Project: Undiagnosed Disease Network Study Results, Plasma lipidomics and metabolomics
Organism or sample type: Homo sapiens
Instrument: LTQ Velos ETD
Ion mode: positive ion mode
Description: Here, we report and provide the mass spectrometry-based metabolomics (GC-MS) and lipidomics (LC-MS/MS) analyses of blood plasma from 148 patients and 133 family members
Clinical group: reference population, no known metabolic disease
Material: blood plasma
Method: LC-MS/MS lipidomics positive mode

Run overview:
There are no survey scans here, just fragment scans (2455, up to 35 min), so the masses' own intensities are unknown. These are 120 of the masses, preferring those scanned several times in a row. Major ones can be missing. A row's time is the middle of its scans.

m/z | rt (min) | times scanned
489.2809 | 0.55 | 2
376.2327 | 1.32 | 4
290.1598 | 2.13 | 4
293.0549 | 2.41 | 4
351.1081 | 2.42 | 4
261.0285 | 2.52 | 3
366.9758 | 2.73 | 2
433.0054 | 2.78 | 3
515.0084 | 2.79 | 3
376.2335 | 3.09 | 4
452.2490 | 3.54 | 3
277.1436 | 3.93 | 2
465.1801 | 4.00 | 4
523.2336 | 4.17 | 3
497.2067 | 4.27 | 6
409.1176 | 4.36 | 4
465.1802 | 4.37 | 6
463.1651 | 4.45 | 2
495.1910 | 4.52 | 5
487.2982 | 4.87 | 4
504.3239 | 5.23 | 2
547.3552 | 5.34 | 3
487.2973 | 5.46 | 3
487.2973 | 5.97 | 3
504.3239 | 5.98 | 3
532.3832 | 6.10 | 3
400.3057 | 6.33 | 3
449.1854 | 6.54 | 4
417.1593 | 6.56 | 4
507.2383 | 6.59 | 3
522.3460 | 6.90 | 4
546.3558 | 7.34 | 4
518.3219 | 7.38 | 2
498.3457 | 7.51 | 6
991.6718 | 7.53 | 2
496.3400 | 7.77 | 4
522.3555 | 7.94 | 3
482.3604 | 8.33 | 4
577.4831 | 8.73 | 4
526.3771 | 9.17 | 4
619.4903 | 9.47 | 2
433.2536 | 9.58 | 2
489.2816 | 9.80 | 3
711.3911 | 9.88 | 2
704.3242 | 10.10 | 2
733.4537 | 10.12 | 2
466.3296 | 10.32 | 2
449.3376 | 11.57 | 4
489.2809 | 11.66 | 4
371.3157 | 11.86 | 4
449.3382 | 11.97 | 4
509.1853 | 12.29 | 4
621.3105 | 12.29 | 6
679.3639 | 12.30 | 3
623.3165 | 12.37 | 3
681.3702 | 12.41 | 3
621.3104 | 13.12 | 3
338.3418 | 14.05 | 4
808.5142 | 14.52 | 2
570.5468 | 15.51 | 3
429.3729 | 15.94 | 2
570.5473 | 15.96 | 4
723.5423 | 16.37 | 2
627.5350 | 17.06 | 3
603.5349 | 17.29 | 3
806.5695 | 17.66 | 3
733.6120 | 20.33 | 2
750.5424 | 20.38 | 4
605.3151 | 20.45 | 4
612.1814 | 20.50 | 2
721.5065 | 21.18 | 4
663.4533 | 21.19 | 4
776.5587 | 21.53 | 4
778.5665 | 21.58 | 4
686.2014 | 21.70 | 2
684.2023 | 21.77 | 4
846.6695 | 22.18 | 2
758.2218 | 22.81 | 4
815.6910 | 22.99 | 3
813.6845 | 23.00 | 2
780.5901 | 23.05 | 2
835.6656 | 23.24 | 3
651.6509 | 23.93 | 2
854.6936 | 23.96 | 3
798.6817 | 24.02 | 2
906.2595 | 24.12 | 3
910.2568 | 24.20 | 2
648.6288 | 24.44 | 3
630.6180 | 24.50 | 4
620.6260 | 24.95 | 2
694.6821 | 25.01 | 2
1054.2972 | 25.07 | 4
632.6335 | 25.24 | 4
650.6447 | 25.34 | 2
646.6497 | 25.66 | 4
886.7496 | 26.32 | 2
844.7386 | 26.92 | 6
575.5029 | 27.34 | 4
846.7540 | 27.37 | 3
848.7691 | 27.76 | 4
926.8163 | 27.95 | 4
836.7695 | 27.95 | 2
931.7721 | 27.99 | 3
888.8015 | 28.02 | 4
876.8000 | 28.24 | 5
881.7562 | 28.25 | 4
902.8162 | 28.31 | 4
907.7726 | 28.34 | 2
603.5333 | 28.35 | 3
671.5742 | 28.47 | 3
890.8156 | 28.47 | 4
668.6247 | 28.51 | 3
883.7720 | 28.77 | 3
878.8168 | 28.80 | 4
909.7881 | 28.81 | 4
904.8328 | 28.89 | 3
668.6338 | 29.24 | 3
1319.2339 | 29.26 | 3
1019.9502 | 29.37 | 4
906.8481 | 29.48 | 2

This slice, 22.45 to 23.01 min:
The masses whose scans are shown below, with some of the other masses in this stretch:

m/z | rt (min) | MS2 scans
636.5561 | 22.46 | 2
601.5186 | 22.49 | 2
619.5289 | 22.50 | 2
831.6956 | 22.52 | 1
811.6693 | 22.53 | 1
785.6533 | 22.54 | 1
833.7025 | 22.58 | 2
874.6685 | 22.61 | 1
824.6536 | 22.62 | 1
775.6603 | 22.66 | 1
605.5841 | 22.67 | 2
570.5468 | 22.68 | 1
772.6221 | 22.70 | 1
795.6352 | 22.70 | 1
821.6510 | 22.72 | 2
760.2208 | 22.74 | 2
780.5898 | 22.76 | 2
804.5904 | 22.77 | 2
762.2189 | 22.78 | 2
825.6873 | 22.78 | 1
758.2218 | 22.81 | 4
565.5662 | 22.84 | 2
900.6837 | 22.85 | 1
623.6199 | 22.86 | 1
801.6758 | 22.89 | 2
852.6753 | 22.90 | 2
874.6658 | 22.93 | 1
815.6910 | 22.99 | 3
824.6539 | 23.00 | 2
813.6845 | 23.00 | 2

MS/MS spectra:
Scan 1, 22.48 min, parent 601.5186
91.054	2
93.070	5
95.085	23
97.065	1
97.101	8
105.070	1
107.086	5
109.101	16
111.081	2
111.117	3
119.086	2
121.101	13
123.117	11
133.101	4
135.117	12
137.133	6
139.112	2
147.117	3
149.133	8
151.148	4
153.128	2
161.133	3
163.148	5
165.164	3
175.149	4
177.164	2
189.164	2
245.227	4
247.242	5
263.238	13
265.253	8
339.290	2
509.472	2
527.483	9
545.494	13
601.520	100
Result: Tentative composition C39H69O4+. Estimated probability 0.85.
Assigned peaks: 91.054 C7H7+; 93.070 C7H9+; 95.085 C7H11+; 97.065 C6H9O+; 97.101 C7H13+; 105.070 C8H9+; 107.086 C8H11+; 109.101 C8H13+; 111.081 C7H11O+; 111.117 C8H15+; 119.086 C9H11+; 121.101 C9H13+; 123.117 C9H15+; 133.101 C10H13+; 135.117 C10H15+; 137.133 C10H17+; 139.112 C9H15O+; 147.117 C11H15+; 149.133 C11H17+; 151.148 C11H19+; 153.128 C10H17O+; 161.133 C12H17+; 163.148 C12H19+; 165.164 C12H21+; 175.149 C13H19+; 177.164 C13H21+; 189.164 C14H21+; 245.227 C18H29+; 247.242 C18H31+; 263.238 C18H31O+; 265.253 C18H33O+; 339.290 C21H39O3+; 509.472 C36H61O+; 527.483 C36H63O2+; 545.494 C36H65O3+; 601.520 precursor

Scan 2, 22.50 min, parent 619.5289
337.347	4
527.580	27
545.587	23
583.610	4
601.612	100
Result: Likely inorganic or metal-containing ion. Estimated probability 0.80.

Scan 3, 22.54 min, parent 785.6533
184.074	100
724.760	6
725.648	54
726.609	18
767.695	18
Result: Lipid: SM 40:2;O2 (C45H89N2O6P, [M+H]+).
Assigned peaks: 184.074 C5H15NO4P+

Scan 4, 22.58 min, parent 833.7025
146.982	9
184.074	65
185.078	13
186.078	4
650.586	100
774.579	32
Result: Tentative composition C47H96N2O7P+. The selected precursor is its M+2 isotope peak. Estimated probability 0.66.

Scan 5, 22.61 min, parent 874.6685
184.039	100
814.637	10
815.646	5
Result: Probably PC O-44:7, C52H92NO7P, as [M+H]+. This scan alone may not settle the call. Estimated probability 0.71.
Assigned peaks: 184.039 C11H6NO2+

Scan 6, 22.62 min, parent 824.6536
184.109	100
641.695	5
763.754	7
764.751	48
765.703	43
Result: A weak lead: PC 40:2, C48H92NO8P, [M+H-H2O]+. Estimated probability 0.60.
Assigned peaks: 641.695 C46H89+

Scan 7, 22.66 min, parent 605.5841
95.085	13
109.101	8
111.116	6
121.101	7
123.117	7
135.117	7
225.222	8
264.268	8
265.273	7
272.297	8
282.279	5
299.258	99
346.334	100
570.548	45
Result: Mass differences fit H2O + NH3 to 570.548. By mass alone: 135.117 C10H15+, 123.117 C9H15+, 121.101 C9H13+, 111.116 C8H15+, 109.101 C8H13+, 95.085 C7H11+.

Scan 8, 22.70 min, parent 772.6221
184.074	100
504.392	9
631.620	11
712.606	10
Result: [M+H]+ of PC O-36:2, C44H86NO7P (rule-based lipid annotation).
Assigned peaks: 184.074 C5H15NO4P+

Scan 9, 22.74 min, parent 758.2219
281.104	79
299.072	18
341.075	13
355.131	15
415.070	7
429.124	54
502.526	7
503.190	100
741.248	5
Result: Likely siloxane background ion. This scan alone may not settle the call. Estimated probability 0.93.

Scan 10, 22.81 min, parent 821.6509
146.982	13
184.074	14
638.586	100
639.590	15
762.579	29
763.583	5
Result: C46H91N2NaO6P+; most likely C46H91N2O6P as [M+Na]+. No structure assigned. Estimated probability 0.99. Likely class: Sphingolipids.
Assigned peaks: 146.982 C2H5NaO4P+; 762.579 C43H82NNaO6P+

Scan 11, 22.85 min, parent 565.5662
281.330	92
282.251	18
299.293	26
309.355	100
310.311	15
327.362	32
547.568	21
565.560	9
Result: Composition C36H73N2O2+; not identified further. This scan alone may not settle the call. Some main peaks are unassigned, so the spectrum may be mixed.

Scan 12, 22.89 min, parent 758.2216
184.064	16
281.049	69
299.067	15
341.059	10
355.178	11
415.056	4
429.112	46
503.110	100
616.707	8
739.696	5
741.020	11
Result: Likely siloxane background ion. This scan alone may not settle the call. Estimated probability 0.93.

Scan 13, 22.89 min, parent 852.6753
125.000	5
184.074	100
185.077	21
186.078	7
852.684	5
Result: Probably PC O-42:5, C50H92NO7P, as [M+H]+. The selected precursor is its M+2 isotope peak. Estimated probability 0.76.

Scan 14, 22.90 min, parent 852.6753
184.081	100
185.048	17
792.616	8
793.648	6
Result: Tentative composition C50H93NO7P+. The selected precursor is its M+2 isotope peak.

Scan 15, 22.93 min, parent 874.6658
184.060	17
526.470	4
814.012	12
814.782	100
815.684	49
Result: Tentative composition C52H93NO7P+. This scan alone may not settle the call. Some main peaks are unassigned, so the spectrum may be mixed.

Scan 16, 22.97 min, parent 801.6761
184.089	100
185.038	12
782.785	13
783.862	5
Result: A weak lead: SM 41:2;O2, C46H91N2O6P, [M+H]+. The selected precursor is its M+2 isotope peak. Estimated probability 0.59.

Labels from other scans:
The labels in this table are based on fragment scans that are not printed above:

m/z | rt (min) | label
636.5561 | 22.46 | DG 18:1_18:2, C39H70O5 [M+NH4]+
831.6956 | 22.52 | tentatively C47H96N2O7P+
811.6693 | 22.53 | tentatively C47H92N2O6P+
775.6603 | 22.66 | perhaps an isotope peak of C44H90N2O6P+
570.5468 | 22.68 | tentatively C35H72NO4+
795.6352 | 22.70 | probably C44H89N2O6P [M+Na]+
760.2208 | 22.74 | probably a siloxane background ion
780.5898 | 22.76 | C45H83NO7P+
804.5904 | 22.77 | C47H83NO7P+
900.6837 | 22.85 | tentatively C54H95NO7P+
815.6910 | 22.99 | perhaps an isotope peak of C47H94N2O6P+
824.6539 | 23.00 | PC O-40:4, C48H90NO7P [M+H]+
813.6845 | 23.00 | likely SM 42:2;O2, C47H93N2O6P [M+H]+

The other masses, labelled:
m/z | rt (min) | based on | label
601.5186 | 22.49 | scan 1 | tentatively C39H69O4+
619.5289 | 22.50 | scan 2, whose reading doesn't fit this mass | unknown
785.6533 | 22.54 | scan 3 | SM 40:2;O2, C45H89N2O6P [M+H]+
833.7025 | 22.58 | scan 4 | perhaps an isotope peak of C47H96N2O7P+
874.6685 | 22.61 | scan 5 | likely PC O-44:7, C52H92NO7P [M+H]+
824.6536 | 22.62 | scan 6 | tentatively PC 40:2, C48H92NO8P [M+H-H2O]+
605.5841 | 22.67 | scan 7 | unknown
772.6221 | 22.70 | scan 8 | PC O-36:2, C44H86NO7P [M+H]+
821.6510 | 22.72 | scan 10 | probably C46H91N2O6P [M+Na]+
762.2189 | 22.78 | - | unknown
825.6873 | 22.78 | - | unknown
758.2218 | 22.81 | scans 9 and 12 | probably a siloxane background ion
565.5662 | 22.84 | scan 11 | probably C36H73N2O2+ (the spectrum may be mixed)
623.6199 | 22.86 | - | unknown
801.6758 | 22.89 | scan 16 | perhaps an isotope peak of C46H92N2O6P+
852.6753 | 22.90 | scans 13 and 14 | perhaps an isotope peak of C50H93NO7P+
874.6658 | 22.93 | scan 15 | tentatively C52H93NO7P+ (the spectrum may be mixed)